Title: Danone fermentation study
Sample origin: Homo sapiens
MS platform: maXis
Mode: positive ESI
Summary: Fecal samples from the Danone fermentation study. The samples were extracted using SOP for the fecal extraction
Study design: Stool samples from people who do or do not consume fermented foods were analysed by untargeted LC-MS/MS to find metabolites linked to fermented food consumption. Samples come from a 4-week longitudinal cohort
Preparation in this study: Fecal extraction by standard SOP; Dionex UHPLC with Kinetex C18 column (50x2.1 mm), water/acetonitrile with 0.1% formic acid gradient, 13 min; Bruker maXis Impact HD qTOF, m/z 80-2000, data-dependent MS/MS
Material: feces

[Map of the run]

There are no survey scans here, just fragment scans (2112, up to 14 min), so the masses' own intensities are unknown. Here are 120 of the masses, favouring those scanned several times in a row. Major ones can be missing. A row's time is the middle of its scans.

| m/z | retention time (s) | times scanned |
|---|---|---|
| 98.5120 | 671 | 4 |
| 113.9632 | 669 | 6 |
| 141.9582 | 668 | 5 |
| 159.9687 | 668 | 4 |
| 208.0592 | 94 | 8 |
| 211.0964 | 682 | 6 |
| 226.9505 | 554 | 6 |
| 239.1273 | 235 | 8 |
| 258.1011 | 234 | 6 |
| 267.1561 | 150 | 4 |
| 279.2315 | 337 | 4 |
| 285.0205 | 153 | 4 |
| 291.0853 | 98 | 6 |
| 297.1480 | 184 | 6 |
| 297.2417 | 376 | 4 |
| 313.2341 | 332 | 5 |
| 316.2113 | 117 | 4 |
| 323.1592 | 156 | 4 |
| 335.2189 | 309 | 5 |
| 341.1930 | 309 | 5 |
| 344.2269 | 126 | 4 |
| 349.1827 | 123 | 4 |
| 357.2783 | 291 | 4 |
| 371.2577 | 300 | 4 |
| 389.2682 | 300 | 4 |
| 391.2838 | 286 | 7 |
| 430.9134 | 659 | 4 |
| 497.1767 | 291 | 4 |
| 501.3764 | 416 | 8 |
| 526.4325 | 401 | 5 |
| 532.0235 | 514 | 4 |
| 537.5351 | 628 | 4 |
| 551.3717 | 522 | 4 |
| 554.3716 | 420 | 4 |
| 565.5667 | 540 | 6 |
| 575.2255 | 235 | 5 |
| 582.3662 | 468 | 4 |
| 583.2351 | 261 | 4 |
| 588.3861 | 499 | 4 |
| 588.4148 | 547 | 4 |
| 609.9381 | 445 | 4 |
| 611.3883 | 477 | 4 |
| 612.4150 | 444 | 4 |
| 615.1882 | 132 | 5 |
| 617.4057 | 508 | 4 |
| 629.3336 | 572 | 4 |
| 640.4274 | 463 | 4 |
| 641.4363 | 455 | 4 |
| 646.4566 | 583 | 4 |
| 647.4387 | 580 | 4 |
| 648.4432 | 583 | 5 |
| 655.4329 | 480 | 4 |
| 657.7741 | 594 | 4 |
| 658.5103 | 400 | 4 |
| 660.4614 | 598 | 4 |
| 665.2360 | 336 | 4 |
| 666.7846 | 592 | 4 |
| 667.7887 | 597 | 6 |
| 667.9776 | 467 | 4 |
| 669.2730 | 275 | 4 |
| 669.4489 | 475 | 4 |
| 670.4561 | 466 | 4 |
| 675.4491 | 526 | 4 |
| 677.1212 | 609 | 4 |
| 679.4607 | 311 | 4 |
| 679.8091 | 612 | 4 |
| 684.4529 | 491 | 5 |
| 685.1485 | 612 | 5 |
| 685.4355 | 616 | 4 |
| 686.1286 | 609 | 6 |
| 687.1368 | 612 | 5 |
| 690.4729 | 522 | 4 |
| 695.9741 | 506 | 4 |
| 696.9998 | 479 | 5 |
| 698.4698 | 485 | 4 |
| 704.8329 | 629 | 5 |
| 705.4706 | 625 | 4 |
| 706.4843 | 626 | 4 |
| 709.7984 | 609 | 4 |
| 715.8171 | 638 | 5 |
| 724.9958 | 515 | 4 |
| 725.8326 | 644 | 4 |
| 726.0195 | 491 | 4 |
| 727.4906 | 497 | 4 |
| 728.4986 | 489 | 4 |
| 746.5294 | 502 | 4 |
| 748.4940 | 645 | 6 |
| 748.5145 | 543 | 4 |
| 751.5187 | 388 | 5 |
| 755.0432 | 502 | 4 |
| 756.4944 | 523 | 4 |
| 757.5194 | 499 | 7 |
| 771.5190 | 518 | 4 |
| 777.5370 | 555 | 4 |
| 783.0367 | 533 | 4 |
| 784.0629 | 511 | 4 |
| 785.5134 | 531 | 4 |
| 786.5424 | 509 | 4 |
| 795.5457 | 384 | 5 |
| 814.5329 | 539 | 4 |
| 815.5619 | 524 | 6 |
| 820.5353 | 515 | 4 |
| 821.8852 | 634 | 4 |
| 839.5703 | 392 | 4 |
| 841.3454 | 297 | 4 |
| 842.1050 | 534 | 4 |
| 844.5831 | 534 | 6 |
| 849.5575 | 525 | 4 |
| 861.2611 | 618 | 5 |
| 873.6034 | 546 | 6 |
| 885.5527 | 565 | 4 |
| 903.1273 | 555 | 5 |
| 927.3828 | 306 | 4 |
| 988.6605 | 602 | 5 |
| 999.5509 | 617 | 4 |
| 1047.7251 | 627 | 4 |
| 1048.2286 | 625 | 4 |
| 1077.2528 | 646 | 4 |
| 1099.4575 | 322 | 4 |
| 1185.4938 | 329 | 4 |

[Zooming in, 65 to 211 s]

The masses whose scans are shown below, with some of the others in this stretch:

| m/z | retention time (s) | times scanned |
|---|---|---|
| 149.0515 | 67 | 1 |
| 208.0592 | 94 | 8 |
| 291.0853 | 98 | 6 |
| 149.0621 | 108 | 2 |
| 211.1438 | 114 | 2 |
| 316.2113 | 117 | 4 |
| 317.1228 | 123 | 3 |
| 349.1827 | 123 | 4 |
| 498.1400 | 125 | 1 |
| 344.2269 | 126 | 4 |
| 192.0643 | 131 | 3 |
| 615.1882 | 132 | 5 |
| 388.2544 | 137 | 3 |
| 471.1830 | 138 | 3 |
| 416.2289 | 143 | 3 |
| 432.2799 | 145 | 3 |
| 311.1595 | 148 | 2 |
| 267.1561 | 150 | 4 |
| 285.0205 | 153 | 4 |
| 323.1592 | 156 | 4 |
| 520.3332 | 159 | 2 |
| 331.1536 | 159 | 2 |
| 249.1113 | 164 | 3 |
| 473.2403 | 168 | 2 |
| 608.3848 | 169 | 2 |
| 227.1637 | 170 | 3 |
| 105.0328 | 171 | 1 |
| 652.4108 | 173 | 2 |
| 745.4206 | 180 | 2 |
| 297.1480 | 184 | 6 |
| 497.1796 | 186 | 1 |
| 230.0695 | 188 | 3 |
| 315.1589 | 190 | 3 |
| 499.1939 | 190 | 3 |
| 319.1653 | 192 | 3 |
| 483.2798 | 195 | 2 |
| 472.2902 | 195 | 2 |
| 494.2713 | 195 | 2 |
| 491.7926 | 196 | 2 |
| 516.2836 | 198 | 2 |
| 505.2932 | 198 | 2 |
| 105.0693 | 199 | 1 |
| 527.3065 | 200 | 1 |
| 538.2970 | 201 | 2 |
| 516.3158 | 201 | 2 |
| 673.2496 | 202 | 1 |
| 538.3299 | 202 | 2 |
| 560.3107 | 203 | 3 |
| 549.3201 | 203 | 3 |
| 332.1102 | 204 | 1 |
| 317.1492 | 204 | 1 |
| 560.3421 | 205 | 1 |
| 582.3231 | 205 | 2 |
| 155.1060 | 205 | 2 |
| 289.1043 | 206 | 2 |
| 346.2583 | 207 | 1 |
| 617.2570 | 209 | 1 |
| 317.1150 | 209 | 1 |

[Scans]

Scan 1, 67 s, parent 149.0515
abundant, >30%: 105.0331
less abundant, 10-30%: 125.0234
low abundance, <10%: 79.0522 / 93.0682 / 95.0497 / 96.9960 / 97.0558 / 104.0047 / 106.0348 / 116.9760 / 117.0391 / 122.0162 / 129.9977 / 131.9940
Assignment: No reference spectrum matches. No formula scored well.

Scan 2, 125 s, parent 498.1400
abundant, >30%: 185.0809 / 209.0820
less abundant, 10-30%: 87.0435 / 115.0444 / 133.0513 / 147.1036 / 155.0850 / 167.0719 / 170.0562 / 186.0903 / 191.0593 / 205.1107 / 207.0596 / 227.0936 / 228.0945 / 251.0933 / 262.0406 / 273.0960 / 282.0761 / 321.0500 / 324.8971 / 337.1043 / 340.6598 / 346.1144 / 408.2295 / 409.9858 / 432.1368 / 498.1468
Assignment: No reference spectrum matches. No formula scored well. By mass alone: 155.0850 C12H11+, 87.0435 C4H7O2+.

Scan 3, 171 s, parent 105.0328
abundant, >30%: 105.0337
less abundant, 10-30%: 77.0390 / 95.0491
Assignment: The ion is C7H5O+. This scan alone may not settle the call.
Peaks:
  77.0390 C6H5+ loss of CO
  105.0337 C7H5O+ (precursor)
Candidates for C7H4O [M+H]+, with the chance of each:
  bicyclo[3.1.0]hexa-1,3,5-triene-2-carbaldehyde, O=Cc1ccc2cc1-2, p=0.21
  bicyclo[2.2.1]hepta-1(6),3,5-trien-2-one, O=C1C=C2C=C=C1C2, p=0.07
  hept-1-en-3,5-diyn-1-one, CC#CC#CC=C=O, p=0.04
  something else, p=0.68

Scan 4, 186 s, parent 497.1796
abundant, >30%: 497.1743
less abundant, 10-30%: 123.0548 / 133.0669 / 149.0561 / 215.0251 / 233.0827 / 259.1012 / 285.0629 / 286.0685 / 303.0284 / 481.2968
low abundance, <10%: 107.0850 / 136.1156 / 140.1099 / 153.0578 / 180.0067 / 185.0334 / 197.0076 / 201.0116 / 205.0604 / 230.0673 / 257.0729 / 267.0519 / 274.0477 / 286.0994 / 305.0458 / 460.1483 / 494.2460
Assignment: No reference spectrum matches. No formula scored well. By mass alone: 107.0850 C8H11+.

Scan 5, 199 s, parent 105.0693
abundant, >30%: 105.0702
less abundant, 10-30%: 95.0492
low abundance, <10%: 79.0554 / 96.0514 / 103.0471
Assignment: The ion is C8H9+. This scan alone may not settle the call.

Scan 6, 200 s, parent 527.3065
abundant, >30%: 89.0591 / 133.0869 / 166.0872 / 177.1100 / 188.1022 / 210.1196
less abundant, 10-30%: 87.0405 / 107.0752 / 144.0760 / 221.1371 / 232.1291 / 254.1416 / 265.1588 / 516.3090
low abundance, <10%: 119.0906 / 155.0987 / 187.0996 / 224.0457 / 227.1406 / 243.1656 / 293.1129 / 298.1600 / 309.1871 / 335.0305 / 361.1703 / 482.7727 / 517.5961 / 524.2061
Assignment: Tentative composition C24H47O12+. This scan alone may not settle the call. Much of the strong signal is not assigned to this ion.

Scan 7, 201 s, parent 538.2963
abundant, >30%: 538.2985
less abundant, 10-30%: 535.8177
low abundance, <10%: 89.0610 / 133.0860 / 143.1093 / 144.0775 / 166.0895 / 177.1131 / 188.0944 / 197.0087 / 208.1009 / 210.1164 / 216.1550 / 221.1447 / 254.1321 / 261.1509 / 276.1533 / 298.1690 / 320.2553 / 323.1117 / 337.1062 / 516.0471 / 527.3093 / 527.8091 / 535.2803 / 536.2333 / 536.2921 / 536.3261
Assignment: Tentative composition C26H45NNaO9+. Another ion of the same compound would help confirm this.

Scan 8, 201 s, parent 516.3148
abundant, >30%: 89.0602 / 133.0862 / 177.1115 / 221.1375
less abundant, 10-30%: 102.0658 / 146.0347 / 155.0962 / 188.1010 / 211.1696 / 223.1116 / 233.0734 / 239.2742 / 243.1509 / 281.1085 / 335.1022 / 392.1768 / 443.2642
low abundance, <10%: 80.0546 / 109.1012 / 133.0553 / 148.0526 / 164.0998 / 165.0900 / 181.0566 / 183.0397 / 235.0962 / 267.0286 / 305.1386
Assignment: Tentative composition C26H46NO9+. This scan alone may not settle the call.
Peaks:
  89.0602 C4H9O2+
  109.1012 C8H13+
  133.0862 C6H13O3+
  165.0900 C10H13O2+
  177.1115 C8H17O4+
  211.1696 C13H23O2+
  221.1375 C10H21O5+
  223.1116 C16H15O+
  235.0962 C13H15O4+
  443.2642 C23H39O8+ loss of C3H7NO

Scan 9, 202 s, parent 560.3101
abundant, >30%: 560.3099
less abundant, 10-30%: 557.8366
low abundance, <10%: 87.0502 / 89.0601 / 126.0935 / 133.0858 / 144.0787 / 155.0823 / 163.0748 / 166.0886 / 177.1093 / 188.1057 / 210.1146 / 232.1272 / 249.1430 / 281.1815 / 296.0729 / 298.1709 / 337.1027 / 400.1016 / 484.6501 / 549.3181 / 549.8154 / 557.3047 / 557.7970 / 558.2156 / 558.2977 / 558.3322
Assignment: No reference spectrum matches. No formula scored well. By mass alone: 133.0858 C6H13O3+, 89.0601 C4H9O2+. Possible markers: 133.0858 (polyethylene glycol unit), 89.0601 (polyethylene glycol unit).

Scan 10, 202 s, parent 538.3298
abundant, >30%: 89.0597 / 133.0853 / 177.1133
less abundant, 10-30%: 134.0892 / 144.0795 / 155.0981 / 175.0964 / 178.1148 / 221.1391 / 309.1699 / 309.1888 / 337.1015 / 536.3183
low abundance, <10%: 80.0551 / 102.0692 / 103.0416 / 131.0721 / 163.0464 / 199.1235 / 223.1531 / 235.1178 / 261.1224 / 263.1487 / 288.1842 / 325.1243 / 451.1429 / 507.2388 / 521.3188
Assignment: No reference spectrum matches. No formula scored well. By mass alone: 144.0795 C10H10N+, 89.0597 C4H9O2+. Possible markers: 89.0597 (polyethylene glycol unit).

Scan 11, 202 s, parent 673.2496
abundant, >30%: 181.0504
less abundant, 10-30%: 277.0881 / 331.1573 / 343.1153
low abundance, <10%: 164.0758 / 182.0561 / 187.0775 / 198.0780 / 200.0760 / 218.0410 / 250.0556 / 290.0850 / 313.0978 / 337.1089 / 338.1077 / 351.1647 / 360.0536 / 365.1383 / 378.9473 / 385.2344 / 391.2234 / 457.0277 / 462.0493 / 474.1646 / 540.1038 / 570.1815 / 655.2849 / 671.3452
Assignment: Tentative composition C34H41O14+. This scan alone may not settle the call.

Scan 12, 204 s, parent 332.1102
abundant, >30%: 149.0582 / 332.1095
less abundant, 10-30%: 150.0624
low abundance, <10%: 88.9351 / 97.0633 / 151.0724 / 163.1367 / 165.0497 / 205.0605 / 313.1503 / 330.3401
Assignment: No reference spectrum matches. No formula scored well.

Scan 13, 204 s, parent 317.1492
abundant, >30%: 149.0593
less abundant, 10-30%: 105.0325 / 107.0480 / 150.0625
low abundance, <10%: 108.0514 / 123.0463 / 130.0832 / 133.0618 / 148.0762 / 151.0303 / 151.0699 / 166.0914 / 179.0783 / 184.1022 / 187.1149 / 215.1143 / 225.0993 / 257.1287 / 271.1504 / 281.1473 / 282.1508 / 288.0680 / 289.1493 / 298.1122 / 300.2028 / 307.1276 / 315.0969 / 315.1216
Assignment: Ion C17H21N2O4+, likely [M+H]+ of C17H20N2O4; structure open.
Peaks:
  105.0325 C7H5O+
  107.0480 C7H7O+
  149.0593 C9H9O2+
  257.1287 C15H17N2O2+ loss of C2H4O2

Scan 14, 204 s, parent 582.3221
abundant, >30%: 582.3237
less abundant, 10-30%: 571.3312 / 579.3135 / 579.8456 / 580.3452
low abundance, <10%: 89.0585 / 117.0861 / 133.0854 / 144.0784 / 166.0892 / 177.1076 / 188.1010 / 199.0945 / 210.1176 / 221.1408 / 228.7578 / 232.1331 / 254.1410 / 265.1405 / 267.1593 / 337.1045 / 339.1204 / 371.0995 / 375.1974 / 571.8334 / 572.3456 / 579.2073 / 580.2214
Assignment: Tentative composition C28H49NNaO10+. Another ion of the same compound would help confirm this.

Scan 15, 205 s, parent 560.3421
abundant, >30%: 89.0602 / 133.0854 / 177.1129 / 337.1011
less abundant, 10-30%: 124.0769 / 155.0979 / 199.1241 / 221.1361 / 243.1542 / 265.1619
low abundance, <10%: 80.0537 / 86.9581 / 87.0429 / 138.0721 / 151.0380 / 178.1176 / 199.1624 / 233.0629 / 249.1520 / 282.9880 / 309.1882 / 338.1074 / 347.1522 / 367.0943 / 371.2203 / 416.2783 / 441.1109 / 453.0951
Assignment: Tentative composition C28H50NO10+. This scan alone may not settle the call.

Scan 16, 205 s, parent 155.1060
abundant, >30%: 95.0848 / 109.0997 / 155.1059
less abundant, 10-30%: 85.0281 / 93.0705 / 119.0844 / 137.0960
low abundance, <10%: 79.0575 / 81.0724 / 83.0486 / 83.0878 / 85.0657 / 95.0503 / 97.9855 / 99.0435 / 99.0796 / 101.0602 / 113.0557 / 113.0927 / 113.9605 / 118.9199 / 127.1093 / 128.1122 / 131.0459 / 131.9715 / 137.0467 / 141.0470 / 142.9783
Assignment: Ion C9H15O2+, likely [M+H]+ of C9H14O2; structure open. This scan alone may not settle the call.
Peaks:
  83.0486 C5H7O+ loss of C4H8O
  85.0281 C4H5O2+ loss of C5H10
  95.0848 C7H11+ loss of C2H4O2
  99.0435 C5H7O2+ loss of C4H8
  99.0796 C6H11O+ loss of C3H4O
  101.0602 C5H9O2+ loss of C4H6
  119.0844 C9H11+ loss of 2 H2O
  137.0960 C9H13O+ loss of H2O
  155.1059 C9H15O2+ (precursor)

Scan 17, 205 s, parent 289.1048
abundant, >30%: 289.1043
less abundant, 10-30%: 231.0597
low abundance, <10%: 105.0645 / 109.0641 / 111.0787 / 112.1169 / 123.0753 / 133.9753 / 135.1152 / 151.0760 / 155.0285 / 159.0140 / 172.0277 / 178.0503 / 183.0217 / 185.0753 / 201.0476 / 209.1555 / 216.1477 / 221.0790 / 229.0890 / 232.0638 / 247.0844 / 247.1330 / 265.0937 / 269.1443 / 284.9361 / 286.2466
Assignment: Tentative composition C14H18NaO5+. This scan alone may not settle the call.

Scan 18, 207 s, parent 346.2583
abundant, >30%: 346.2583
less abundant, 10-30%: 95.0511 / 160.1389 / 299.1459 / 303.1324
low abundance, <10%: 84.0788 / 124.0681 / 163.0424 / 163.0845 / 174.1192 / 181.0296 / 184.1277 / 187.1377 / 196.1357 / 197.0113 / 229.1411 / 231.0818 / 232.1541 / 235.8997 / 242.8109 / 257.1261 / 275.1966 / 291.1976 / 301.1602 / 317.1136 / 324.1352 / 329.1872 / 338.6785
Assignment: Tentative composition C18H36NO5+. This scan alone may not settle the call.

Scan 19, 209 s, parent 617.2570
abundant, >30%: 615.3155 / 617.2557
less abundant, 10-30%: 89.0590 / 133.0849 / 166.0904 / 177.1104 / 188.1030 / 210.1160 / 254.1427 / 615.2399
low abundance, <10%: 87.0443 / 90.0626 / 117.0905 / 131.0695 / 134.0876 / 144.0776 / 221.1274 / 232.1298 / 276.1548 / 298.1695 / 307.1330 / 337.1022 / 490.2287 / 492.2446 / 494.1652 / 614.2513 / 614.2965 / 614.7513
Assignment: Tentative composition C30H42NaO12+. This scan alone may not settle the call.

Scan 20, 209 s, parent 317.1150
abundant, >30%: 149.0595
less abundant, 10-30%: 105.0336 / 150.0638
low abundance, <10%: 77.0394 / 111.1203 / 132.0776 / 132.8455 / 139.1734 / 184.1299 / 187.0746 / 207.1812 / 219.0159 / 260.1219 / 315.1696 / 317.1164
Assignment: Ion C15H22ClO5+, likely [M+H]+ of C15H21ClO5; structure open. This scan alone may not settle the call.
Peaks:
  105.0336 C7H5O+
  149.0595 C9H9O2+
  317.1164 C15H22ClO5+ (precursor)
Candidates for C15H21ClO5 [M+H]+, with the chance of each:
  2-[2-[2-(2-chloroethoxy)ethoxy]ethoxy]ethyl benzoate, O=C(OCCOCCOCCOCCCl)c1ccccc1 (in silico), p=0.10
  something else, p=0.90

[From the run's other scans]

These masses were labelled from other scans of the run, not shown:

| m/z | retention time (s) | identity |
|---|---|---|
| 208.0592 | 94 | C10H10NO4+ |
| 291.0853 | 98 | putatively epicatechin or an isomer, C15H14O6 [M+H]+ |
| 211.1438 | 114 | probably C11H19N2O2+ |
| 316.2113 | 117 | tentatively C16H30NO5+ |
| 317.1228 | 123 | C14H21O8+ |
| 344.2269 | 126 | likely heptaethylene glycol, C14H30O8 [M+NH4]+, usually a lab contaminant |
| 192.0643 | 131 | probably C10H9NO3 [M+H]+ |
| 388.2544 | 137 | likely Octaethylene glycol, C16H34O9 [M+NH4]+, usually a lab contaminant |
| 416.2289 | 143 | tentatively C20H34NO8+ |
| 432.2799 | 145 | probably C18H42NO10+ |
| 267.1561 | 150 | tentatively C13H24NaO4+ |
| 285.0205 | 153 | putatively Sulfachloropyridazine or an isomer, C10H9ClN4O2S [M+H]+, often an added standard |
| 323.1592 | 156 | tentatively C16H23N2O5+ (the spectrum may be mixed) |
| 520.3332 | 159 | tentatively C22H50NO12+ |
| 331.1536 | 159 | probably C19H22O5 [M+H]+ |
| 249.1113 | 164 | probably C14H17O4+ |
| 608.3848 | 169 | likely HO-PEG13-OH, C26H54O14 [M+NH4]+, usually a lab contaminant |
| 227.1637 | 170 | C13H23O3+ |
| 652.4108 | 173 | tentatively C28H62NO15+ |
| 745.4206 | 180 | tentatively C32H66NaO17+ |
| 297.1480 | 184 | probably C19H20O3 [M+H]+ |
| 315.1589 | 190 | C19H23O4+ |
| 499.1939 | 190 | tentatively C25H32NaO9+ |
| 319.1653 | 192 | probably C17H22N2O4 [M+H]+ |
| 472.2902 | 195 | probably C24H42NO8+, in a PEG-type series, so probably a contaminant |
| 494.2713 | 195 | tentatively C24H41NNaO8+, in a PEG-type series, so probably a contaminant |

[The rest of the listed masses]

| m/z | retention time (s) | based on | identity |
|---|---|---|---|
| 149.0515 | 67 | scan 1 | unknown |
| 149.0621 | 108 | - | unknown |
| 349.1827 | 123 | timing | probably [M+Na]+ of the molecule that gives 344.2269 (likely heptaethylene glycol), usually a lab contaminant |
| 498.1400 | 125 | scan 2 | unknown |
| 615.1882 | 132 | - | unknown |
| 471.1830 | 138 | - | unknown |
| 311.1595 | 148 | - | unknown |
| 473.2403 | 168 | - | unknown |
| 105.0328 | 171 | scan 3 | probably C7H5O+ |
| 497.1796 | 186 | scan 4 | unknown |
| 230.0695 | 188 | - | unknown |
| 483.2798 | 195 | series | likely a PEG-type polymer or detergent, one of a series 44.026 Da apart in neutral mass |
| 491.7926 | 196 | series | likely a PEG-type polymer or detergent, one of a series 44.026 Da apart in neutral mass |
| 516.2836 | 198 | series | likely a PEG-type polymer or detergent, one of a series 44.026 Da apart in neutral mass |
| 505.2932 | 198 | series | likely a PEG-type polymer or detergent, one of a series 44.026 Da apart in neutral mass |
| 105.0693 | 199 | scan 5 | probably C8H9+ |
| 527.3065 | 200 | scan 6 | tentatively C24H47O12+ (the spectrum may be mixed), in a PEG-type series, so probably a contaminant |
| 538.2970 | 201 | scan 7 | tentatively C26H45NNaO9+, in a PEG-type series, so probably a contaminant |
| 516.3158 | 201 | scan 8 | tentatively C26H46NO9+, in a PEG-type series, so probably a contaminant |
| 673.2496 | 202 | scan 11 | tentatively C34H41O14+ |
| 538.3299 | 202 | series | likely a PEG-type polymer or detergent, one of a series 44.026 Da apart in neutral mass |
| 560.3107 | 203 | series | likely a PEG-type polymer or detergent, one of a series 44.026 Da apart in neutral mass |
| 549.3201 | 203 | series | likely a PEG-type polymer or detergent, one of a series 44.026 Da apart in neutral mass |
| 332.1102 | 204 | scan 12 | unknown |
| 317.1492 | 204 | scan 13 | probably C17H20N2O4 [M+H]+ |
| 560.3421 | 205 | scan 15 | tentatively C28H50NO10+, in a PEG-type series, so probably a contaminant |
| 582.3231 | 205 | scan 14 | tentatively C28H49NNaO10+, in a PEG-type series, so probably a contaminant |
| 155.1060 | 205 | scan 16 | probably C9H14O2 [M+H]+ |
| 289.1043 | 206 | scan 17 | tentatively C14H18NaO5+ |
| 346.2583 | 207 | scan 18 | tentatively C18H36NO5+ |
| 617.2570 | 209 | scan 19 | tentatively C30H42NaO12+ |
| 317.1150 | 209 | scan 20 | probably C15H21ClO5 [M+H]+ |

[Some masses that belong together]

- At 126 s, 2 masses probably come from one molecule, likely heptaethylene glycol (C14H30O8), usually a lab contaminant: 344.2269 [M+NH4]+ and 349.1827 [M+Na]+.